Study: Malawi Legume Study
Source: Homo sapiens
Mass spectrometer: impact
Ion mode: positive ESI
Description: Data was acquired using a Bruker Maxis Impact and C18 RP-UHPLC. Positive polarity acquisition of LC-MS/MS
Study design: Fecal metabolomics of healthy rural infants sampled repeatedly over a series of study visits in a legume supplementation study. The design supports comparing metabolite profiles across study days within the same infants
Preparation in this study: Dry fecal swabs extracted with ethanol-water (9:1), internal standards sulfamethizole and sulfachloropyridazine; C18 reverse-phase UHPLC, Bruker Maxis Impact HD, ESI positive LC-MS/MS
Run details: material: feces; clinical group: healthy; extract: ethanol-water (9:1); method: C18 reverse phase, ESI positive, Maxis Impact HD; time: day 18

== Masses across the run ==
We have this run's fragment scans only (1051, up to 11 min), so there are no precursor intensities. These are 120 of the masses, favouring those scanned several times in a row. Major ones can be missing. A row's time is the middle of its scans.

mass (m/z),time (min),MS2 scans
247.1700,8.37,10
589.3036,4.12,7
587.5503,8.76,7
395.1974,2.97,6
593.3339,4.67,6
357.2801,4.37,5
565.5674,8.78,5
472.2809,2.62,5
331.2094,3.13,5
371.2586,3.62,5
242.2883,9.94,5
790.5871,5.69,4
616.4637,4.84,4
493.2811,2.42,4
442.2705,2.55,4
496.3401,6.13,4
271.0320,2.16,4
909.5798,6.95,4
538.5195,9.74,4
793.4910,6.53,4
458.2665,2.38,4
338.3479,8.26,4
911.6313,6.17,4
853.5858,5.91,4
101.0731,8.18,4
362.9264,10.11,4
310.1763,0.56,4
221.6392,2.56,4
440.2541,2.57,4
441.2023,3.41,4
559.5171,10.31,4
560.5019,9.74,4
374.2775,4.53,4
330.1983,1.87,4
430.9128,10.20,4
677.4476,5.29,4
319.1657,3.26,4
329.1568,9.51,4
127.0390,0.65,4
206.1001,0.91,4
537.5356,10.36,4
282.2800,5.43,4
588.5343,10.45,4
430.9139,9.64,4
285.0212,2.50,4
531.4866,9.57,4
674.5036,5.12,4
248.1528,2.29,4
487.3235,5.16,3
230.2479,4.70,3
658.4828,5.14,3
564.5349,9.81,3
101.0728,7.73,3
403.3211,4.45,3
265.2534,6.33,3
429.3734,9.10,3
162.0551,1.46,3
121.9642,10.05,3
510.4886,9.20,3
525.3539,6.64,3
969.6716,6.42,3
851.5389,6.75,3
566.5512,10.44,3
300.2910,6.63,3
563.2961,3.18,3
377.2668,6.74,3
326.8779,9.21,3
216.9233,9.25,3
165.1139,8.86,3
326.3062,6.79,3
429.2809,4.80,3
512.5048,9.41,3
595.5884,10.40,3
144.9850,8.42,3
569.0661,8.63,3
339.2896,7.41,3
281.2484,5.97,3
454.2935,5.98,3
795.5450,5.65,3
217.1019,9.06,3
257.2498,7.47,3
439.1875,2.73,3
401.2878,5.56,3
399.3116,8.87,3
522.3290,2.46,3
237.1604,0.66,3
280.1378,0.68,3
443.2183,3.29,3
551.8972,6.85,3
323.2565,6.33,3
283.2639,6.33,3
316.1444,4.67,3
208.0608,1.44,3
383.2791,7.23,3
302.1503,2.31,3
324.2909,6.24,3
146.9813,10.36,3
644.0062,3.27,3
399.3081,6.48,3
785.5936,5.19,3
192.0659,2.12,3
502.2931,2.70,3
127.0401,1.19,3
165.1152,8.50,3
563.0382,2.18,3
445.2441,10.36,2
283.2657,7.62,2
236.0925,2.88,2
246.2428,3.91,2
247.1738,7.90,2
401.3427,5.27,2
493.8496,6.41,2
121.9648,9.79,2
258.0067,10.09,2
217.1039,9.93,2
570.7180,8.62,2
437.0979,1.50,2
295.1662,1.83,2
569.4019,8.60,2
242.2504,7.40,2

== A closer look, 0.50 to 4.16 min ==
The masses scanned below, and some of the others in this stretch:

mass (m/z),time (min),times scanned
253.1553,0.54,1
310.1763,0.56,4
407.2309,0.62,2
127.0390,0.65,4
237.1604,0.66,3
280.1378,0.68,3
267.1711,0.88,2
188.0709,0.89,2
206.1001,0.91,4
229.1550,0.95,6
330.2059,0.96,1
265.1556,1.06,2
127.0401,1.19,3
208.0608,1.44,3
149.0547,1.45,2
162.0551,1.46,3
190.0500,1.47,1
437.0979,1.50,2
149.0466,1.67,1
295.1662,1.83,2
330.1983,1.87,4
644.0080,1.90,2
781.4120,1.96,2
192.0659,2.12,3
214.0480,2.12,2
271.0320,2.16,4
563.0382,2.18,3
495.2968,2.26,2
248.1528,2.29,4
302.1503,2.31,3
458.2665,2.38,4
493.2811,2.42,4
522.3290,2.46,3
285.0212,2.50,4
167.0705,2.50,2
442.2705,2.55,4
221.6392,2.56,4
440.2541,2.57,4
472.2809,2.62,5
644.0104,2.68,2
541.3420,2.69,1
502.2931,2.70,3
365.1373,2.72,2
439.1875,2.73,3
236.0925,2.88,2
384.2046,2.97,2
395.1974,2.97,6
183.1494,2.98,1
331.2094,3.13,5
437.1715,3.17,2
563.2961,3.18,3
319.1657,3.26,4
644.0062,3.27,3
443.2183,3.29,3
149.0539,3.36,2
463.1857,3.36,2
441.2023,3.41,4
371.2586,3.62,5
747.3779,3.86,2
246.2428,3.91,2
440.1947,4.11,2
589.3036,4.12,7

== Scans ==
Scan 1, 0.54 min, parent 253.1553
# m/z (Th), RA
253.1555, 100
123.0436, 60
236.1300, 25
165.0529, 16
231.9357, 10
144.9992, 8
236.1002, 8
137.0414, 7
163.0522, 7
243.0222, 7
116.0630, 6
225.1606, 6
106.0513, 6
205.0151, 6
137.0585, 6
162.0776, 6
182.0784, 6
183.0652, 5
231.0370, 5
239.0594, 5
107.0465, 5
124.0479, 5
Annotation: Best ion formula, uncertain: C13H21N2O3+. Confidence 0.59.
Peak formulas, by exact mass:
107.0465: C2H7N2O3+
123.0436: C7H7O2+
137.0585: C8H9O2+
225.1606: C12H21N2O2+
236.1300: C13H18NO3+
253.1555: C13H21N2O3+ (precursor)
Chance of each structure for C13H20N2O3 [M+H]+:
N-(4-aminobutyl)-3-(3,4-dihydroxyphenyl)propanimidic acid, NCCCCNC(=O)CCc1ccc(O)c(O)c1: 0.14
something else: 0.86

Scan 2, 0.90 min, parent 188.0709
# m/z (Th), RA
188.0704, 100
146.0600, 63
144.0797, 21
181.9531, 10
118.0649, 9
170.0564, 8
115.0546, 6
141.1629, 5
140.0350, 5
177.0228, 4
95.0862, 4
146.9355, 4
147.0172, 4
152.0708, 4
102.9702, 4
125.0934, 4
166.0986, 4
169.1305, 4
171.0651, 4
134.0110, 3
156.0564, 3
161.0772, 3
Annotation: Ion formula C11H10NO2+; adduct and structure open. Confidence 0.99.
Peak formulas, by exact mass:
115.0546: C9H7+
118.0649: C8H8N+
144.0797: C10H10N+
146.0600: C9H8NO+
188.0704: C11H10NO2+ (precursor)

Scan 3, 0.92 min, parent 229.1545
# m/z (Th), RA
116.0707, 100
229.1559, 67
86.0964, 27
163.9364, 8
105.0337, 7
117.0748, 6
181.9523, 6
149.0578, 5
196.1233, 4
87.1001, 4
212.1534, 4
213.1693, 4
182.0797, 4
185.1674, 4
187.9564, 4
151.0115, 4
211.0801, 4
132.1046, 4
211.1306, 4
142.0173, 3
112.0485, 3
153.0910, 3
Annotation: Ion C11H21N2O3+, likely [M+H]+ of C11H20N2O3; structure open. Confidence 0.95.
Peak formulas, by exact mass:
86.0964: C5H12N+
105.0337: C7H5O+
116.0707: C5H10NO2+
229.1559: C11H21N2O3+ (precursor)

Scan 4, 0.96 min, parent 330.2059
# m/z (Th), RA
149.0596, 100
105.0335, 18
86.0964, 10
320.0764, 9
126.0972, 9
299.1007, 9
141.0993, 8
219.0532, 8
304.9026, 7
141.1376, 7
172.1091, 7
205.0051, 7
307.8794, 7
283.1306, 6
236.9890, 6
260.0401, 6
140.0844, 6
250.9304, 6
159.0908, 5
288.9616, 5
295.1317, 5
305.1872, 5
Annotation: Ion formula C20H28NO3+; adduct and structure open. Confidence 0.95.
Peak formulas, by exact mass:
86.0964: C5H12N+
105.0335: C7H5O+
149.0596: C9H9O2+

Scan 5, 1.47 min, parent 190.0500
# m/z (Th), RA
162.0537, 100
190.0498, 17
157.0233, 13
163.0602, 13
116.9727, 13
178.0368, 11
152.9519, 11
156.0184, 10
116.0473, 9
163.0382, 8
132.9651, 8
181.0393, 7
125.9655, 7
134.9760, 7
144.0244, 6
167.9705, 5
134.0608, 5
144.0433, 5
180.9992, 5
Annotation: Ion C10H8NO3+, likely [M+H]+ of C10H7NO3; structure open. Confidence 0.92.
Peak formulas, by exact mass:
134.0608: C8H8NO+
144.0433: C9H6NO+
162.0537: C9H8NO2+
163.0382: C9H7O3+
190.0498: C10H8NO3+ (precursor)
Chance of each structure for C10H7NO3 [M+H]+:
Kynurenic acid, O=C(O)c1cc(=O)c2ccccc2[nH]1: 0.33
8-hydroxy-2-quinolinecarboxylic acid, O=C(O)c1ccc2cccc(O)c2n1: 0.08
something else: 0.59

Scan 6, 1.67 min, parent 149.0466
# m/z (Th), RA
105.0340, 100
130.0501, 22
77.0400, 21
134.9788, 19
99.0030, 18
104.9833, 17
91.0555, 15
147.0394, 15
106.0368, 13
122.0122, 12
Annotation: Low-mass fragments fit 91.0555 C7H7+.

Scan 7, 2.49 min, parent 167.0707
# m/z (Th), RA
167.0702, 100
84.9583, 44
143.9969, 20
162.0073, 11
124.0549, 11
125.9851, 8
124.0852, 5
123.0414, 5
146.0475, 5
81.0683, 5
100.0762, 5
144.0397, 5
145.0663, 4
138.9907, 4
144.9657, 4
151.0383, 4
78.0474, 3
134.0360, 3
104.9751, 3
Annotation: Best ion formula, uncertain: C9H11O3+. A better scan would help confirm this.

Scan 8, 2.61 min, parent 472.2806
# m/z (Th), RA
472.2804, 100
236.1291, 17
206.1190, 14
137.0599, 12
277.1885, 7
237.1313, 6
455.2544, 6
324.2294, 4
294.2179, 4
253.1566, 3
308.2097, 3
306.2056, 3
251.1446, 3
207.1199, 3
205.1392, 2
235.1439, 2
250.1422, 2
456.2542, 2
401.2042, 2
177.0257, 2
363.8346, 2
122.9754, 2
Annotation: Ion C26H38N3O5+, likely [M+H]+ of C26H37N3O5; structure open. Confidence 0.86. Likely class: Phenols. A better scan would help confirm this.
Peak formulas, by exact mass:
137.0599: C8H9O2+
206.1190: C12H16NO2+
235.1439: C13H19N2O2+
236.1291: C13H18NO3+
250.1422: C14H20NO3+
251.1446: C18H19O+
253.1566: C13H21N2O3+
294.2179: C16H28N3O2+
306.2056: C18H28NO3+
324.2294: C17H30N3O3+
401.2042: C22H29N2O5+
455.2544: C26H35N2O5+
472.2804: C26H38N3O5+ (precursor)

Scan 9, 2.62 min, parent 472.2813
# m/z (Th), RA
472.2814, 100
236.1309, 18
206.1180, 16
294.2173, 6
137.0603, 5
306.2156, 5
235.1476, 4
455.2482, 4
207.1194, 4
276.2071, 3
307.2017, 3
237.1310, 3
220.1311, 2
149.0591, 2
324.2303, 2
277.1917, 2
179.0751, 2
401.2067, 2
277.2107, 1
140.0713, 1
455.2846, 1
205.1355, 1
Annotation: Best ion formula, uncertain: C26H38N3O5+. Confidence 0.64.
Peak formulas, by exact mass:
137.0603: C8H9O2+
140.0713: C7H10NO2+
149.0591: C9H9O2+
206.1180: C12H16NO2+
235.1476: C18H19+
276.2071: C16H26N3O+
277.1917: C16H25N2O2+
294.2173: C16H28N3O2+
307.2017: C17H27N2O3+
401.2067: C22H29N2O5+
472.2814: C26H38N3O5+ (precursor)
Chance of each structure for C26H37N3O5 [M+H]+:
COc1cc(CCC(=O)NCCCN(CCCCN)C(=O)CCc2ccc(O)cc2)ccc1O (in silico): 0.07
COc1cc(CCC(=O)NCCCCNCCCNC(=O)CCc2ccc(O)cc2)ccc1O (in silico): 0.03
something else: 0.90

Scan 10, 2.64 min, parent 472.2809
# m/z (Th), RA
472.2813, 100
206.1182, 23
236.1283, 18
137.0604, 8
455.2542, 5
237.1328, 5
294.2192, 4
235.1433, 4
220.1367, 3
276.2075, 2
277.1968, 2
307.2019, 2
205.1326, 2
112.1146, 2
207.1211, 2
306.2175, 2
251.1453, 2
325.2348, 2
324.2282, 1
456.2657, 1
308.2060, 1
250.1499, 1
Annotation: Best ion formula, uncertain: C26H38N3O5+. Confidence 0.64.
Peak formulas, by exact mass:
137.0604: C8H9O2+
205.1326: C12H17N2O+
206.1182: C12H16NO2+
235.1433: C13H19N2O2+
236.1283: C13H18NO3+
276.2075: C16H26N3O+
277.1968: C21H25+
306.2175: C17H28N3O2+
307.2019: C17H27N2O3+
324.2282: C17H30N3O3+
455.2542: C26H35N2O5+
472.2813: C26H38N3O5+ (precursor)
Chance of each structure for C26H37N3O5 [M+H]+:
COc1cc(CCC(=O)NCCCN(CCCCN)C(=O)CCc2ccc(O)cc2)ccc1O (in silico): 0.07
COc1cc(CCC(=O)NCCCCNCCCNC(=O)CCc2ccc(O)cc2)ccc1O (in silico): 0.03
something else: 0.90

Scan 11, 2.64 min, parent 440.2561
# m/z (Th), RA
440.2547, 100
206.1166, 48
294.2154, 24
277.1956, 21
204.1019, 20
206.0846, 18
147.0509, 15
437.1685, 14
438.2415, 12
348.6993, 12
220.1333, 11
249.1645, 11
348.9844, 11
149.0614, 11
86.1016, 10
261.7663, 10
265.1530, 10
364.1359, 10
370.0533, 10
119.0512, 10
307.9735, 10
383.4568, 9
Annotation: Ion formula C25H34N3O4+; adduct and structure open. A better scan would help confirm this.

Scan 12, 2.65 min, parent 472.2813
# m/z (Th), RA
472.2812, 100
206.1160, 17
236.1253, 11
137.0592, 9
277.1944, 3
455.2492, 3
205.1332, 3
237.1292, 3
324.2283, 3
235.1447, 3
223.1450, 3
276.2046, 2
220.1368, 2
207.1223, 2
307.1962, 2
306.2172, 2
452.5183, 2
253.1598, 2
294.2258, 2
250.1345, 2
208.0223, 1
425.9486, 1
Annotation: Best ion formula, uncertain: C26H38N3O5+. Confidence 0.64.
Peak formulas, by exact mass:
137.0592: C8H9O2+
205.1332: C12H17N2O+
206.1160: C12H16NO2+
223.1450: C12H19N2O2+
235.1447: C13H19N2O2+
236.1253: C8H18N3O5+
250.1345: C16H16N3+
253.1598: C18H21O+
277.1944: C21H25+
294.2258: C14H32NO5+
306.2172: C17H28N3O2+
324.2283: C17H30N3O3+
472.2812: C26H38N3O5+ (precursor)
Chance of each structure for C26H37N3O5 [M+H]+:
COc1cc(CCC(=O)NCCCN(CCCCN)C(=O)CCc2ccc(O)cc2)ccc1O (in silico): 0.07
COc1cc(CCC(=O)NCCCCNCCCNC(=O)CCc2ccc(O)cc2)ccc1O (in silico): 0.03
something else: 0.90

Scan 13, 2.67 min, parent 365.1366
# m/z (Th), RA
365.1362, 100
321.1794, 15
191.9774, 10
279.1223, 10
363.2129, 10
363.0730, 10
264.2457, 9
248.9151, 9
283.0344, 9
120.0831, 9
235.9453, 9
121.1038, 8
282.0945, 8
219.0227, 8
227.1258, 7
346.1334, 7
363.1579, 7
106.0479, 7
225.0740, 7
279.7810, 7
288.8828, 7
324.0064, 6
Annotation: Best ion formula, uncertain: C20H22NaO5+. This ion alone may not settle the call.

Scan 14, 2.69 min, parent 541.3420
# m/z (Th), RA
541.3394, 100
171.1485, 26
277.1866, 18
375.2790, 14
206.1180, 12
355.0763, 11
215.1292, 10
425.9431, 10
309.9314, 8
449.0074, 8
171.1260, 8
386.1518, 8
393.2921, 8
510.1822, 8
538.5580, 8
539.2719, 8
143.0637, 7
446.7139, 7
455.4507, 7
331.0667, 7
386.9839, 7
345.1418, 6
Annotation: Best ion formula, uncertain: C30H45N4O5+. A better scan would help confirm this.

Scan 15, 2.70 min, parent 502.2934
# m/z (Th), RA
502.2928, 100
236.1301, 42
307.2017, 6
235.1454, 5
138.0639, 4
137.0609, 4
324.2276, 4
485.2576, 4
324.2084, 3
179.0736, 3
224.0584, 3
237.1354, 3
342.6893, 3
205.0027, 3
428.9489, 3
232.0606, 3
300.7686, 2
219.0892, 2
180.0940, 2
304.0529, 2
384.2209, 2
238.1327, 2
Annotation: Best ion formula, uncertain: C27H40N3O6+. A better scan would help confirm this. Confidence 0.79.
Peak formulas, by exact mass:
137.0609: C8H9O2+
232.0606: C12H10NO4+
235.1454: C13H19N2O2+
236.1301: C13H18NO3+
307.2017: C17H27N2O3+
324.2084: C20H26N3O+
324.2276: C17H30N3O3+
502.2928: C27H40N3O6+ (precursor)

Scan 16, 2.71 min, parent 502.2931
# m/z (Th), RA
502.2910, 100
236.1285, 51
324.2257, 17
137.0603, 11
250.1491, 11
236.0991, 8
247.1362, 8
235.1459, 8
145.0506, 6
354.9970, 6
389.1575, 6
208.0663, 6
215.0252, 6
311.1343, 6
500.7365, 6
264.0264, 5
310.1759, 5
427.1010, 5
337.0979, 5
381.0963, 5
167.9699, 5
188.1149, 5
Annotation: Best ion formula, uncertain: C27H40N3O6+. A better scan would help confirm this. Confidence 0.78.
Peak formulas, by exact mass:
137.0603: C8H9O2+
145.0506: C6H9O4+
235.1459: C13H19N2O2+
236.1285: C13H18NO3+
264.0264: C10H6N3O6+
310.1759: C15H24N3O4+
502.2910: C27H40N3O6+ (precursor)

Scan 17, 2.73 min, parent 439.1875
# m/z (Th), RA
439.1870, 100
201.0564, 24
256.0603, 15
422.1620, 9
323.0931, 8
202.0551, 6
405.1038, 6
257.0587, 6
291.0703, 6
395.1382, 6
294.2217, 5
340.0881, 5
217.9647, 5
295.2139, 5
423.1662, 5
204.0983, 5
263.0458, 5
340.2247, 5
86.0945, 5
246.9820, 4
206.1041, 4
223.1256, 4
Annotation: Best ion formula, uncertain: C24H27N2O6+. A better scan would help confirm this. Confidence 0.73.
Peak formulas, by exact mass:
206.1041: C8H16NO5+
256.0603: C14H10NO4+
323.0931: C19H15O5+
422.1620: C24H24NO6+
439.1870: C24H27N2O6+ (precursor)

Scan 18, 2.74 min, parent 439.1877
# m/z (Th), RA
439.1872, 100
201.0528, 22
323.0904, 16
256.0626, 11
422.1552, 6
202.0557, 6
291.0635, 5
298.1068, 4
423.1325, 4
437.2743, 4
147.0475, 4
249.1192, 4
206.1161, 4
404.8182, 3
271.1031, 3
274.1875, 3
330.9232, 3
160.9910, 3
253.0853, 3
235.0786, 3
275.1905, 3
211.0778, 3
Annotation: Best ion formula, uncertain: C24H27N2O6+. A better scan would help confirm this.

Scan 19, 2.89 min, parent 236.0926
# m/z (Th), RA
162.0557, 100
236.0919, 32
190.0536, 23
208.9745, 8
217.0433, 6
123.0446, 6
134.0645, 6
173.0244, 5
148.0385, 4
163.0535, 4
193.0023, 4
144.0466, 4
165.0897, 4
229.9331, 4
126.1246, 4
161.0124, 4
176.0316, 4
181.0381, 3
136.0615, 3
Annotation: Ion C12H14NO4+, likely [M+H]+ of C12H13NO4; structure open. Confidence 0.78.
Peak formulas, by exact mass:
123.0446: C7H7O2+
148.0385: C8H6NO2+
162.0557: C9H8NO2+
236.0919: C12H14NO4+ (precursor)
Chance of each structure for C12H13NO4 [M+H]+:
CCOC(=O)CC1C(=O)Nc2ccc(O)cc21 (in silico): 0.13
ethyl 2-(6-hydroxy-2-oxo-1,3-dihydroindol-3-yl)acetate, CCOC(=O)CC1C(=O)Nc2cc(O)ccc21: 0.04
something else: 0.83

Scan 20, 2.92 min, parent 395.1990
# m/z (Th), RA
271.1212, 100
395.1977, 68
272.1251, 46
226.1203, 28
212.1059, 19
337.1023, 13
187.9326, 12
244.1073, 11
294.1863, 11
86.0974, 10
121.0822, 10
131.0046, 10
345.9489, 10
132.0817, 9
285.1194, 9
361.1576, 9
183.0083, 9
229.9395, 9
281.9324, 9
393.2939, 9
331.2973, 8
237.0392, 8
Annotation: Best ion formula, uncertain: C23H27N2O4+. A better scan would help confirm this. Confidence 0.69.
Peak formulas, by exact mass:
86.0974: C5H12N+
132.0817: C9H10N+
212.1059: C14H14NO+
294.1863: C20H24NO+
361.1576: C22H21N2O3+
395.1977: C23H27N2O4+ (precursor)

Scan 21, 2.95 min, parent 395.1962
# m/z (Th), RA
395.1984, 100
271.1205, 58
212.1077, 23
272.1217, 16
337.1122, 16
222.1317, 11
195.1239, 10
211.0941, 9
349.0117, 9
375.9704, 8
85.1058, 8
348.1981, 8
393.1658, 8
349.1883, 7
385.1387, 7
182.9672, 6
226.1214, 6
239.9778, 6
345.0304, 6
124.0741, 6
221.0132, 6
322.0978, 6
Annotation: Best ion formula, uncertain: C23H27N2O4+.

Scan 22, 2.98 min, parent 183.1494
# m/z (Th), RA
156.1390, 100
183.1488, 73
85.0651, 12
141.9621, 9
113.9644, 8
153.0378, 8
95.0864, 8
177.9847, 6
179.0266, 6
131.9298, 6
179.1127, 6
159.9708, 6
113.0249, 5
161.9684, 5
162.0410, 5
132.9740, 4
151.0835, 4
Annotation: Ion C10H19N2O+, likely [M+H]+ of C10H18N2O; structure open. Confidence 0.91.
Peak formulas, by exact mass:
85.0651: C5H9O+
95.0864: C7H11+
156.1390: C9H18NO+
183.1488: C10H19N2O+ (precursor)
Chance of each structure for C10H18N2O [M+H]+:
2-methyl-2-(oxolan-2-ylmethylamino)butanenitrile, CCC(C)(C#N)NCC1CCCO1: 0.04
2-(oxolan-2-ylmethylamino)pentanenitrile, CCCC(C#N)NCC1CCCO1: 0.03
CN(CC1CCCO1)C(C)(C)C#N: 0.03
something else: 0.90

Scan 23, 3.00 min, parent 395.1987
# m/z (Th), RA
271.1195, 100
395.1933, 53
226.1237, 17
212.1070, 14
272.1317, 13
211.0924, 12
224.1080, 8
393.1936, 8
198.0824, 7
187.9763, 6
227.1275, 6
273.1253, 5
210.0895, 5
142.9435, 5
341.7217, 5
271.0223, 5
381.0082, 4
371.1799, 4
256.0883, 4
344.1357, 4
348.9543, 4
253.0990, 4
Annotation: Ion C23H27N2O4+, likely [M+H]+ of C23H26N2O4; structure open. A better scan would help confirm this. Confidence 0.71.
Peak formulas, by exact mass:
212.1070: C14H14NO+
224.1080: C15H14NO+
226.1237: C15H16NO+
395.1933: C23H27N2O4+ (precursor)

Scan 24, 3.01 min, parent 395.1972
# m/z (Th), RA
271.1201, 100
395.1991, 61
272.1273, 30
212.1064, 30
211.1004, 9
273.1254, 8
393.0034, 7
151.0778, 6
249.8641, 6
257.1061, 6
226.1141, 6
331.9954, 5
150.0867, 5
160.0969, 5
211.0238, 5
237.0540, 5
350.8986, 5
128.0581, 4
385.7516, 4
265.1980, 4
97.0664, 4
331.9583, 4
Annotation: Ion C23H27N2O4+, likely [M+H]+ of C23H26N2O4; structure open. Confidence 0.76.
Peak formulas, by exact mass:
160.0969: C7H14NO3+
212.1064: C14H14NO+
237.0540: C15H9O3+
272.1273: C16H18NO3+
395.1991: C23H27N2O4+ (precursor)

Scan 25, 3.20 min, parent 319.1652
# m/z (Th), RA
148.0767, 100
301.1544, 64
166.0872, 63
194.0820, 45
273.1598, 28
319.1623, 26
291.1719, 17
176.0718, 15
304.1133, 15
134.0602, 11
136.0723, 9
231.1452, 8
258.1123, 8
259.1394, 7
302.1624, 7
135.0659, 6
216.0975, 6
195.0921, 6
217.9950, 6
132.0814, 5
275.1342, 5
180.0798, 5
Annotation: Ion C17H23N2O4+, likely [M+H]+ of C17H22N2O4; structure open. Confidence 0.92.
Peak formulas, by exact mass:
132.0814: C9H10N+
134.0602: C8H8NO+
135.0659: C5H11O4+
148.0767: C9H10NO+
166.0872: C9H12NO2+
176.0718: C10H10NO2+
194.0820: C10H12NO3+
258.1123: C15H16NO3+
273.1598: C16H21N2O2+
291.1719: C16H23N2O3+
301.1544: C17H21N2O3+
319.1623: C17H23N2O4+ (precursor)

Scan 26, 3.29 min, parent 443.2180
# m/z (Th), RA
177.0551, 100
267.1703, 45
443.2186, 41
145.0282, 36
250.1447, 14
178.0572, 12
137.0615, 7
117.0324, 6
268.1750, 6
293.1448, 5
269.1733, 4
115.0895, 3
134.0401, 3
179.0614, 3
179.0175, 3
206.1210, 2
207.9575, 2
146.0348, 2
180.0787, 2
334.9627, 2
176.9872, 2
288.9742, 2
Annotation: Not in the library, but it fragments like Diferuloyl putrescine (COc1cc(C=CC(=O)NCCCCNC(=O)C=Cc2ccc(O)c(OC)c2)ccc1O) offset by +2.0157 = +H2. Ion C24H31N2O6+, neutral C24H30N2O6. The formula is firmer than the structure.
Peak formulas, by exact mass:
117.0324: C8H5O+
145.0282: C9H5O2+
177.0551: C10H9O3+
250.1447: C14H20NO3+
267.1703: C14H23N2O3+

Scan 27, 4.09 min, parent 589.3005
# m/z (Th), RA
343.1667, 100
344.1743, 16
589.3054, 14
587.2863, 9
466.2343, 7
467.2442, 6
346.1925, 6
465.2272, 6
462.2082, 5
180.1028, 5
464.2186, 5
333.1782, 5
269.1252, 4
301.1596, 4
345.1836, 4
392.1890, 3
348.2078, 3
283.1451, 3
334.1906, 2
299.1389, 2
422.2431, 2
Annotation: Ion C33H41N4O6+, likely [M+H]+ of C33H40N4O6; structure open. Confidence 0.93. Likely class: Tetrapyrroles and derivatives.
Peak formulas, by exact mass:
180.1028: C10H14NO2+
269.1252: C11H17N4O4+
333.1782: C13H25N4O6+
344.1743: C22H22N3O+
346.1925: C22H24N3O+
462.2082: C31H28NO3+
465.2272: C28H33O6+
589.3054: C33H41N4O6+ (precursor)
Chance of each structure for C33H40N4O6 [M+H]+:
CC=C1C(=Cc2[nH]c(C=C3N=C(CC4NC(=O)C(CC)=C4C)C(C)=C3CCC(=O)O)c(CCC(=O)O)c2C)NC(=O)C1C (in silico): 0.12
something else: 0.88

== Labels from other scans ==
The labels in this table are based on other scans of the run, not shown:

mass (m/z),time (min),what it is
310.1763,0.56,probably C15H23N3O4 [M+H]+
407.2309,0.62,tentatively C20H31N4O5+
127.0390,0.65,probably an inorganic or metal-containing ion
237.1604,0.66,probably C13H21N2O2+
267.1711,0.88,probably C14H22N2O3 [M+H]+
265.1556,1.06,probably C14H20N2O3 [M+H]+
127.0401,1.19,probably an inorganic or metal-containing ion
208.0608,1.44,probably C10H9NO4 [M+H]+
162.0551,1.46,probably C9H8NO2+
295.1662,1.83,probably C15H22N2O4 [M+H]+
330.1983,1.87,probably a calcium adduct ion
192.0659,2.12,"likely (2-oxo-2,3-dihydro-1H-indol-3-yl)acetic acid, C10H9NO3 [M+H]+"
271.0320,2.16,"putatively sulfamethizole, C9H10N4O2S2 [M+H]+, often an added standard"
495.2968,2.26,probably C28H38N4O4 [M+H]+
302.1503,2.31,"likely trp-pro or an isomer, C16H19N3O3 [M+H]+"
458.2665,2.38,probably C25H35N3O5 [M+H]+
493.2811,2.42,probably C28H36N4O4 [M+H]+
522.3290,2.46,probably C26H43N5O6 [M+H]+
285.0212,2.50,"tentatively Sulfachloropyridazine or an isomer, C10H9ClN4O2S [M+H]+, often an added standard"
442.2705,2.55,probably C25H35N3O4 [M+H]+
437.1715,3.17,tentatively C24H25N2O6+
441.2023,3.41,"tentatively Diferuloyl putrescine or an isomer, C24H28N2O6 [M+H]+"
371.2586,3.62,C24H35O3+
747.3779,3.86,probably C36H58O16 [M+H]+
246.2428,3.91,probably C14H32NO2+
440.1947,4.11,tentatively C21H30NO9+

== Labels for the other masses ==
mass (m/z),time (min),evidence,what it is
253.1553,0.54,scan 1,tentatively C13H21N2O3+
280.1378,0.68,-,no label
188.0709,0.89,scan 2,C11H10NO2+
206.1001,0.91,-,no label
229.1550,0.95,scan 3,probably C11H20N2O3 [M+H]+
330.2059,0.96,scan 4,C20H28NO3+
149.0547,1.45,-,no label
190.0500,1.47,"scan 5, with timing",probably [M+H-H2O]+ of the molecule that gives 208.0608 (C10H9NO4)
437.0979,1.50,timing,probably [2M+Na]+ of the molecule that gives 208.0608 (C10H9NO4)
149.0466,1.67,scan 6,no label
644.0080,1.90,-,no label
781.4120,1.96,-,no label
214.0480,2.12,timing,"probably [M+Na]+ of the molecule that gives 192.0659 (likely (2-oxo-2,3-dihydro-1H-indol-3-yl)acetic acid)"
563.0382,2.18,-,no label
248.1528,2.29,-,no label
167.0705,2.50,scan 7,tentatively C9H11O3+
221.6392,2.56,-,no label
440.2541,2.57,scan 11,probably C25H34N3O4+
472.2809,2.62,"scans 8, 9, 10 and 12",probably C26H37N3O5 [M+H]+
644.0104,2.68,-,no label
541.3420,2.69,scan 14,tentatively C30H45N4O5+
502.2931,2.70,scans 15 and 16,tentatively C27H40N3O6+
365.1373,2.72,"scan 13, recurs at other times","tentatively C20H22NaO5+ (perhaps background, or a peak's tail)"
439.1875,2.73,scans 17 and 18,tentatively C24H27N2O6+
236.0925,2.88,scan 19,probably C12H13NO4 [M+H]+
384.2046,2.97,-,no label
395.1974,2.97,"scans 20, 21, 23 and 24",probably C23H26N2O4 [M+H]+
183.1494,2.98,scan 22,probably C10H18N2O [M+H]+
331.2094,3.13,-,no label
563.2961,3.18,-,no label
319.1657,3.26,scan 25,probably C17H22N2O4 [M+H]+
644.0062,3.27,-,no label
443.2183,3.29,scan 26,C24H31N2O6+
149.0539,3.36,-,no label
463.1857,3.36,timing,probably [M+Na]+ of the molecule that gives 441.2023 (tentatively Diferuloyl putrescine or an isomer)
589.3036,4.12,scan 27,probably C33H40N4O6 [M+H]+

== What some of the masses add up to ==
- At 1.44 min, 3 masses probably come from one molecule, C10H9NO4: 208.0608 [M+H]+, 190.0500 [M+H-H2O]+ and 437.0979 [2M+Na]+.
- At 2.12 min, 2 masses probably come from one molecule, likely (2-oxo-2,3-dihydro-1H-indol-3-yl)acetic acid (C10H9NO3): 192.0659 [M+H]+ and 214.0480 [M+Na]+.
- At 3.41 min, 2 masses probably come from one molecule, tentatively Diferuloyl putrescine or an isomer (C24H28N2O6): 441.2023 [M+H]+ and 463.1857 [M+Na]+.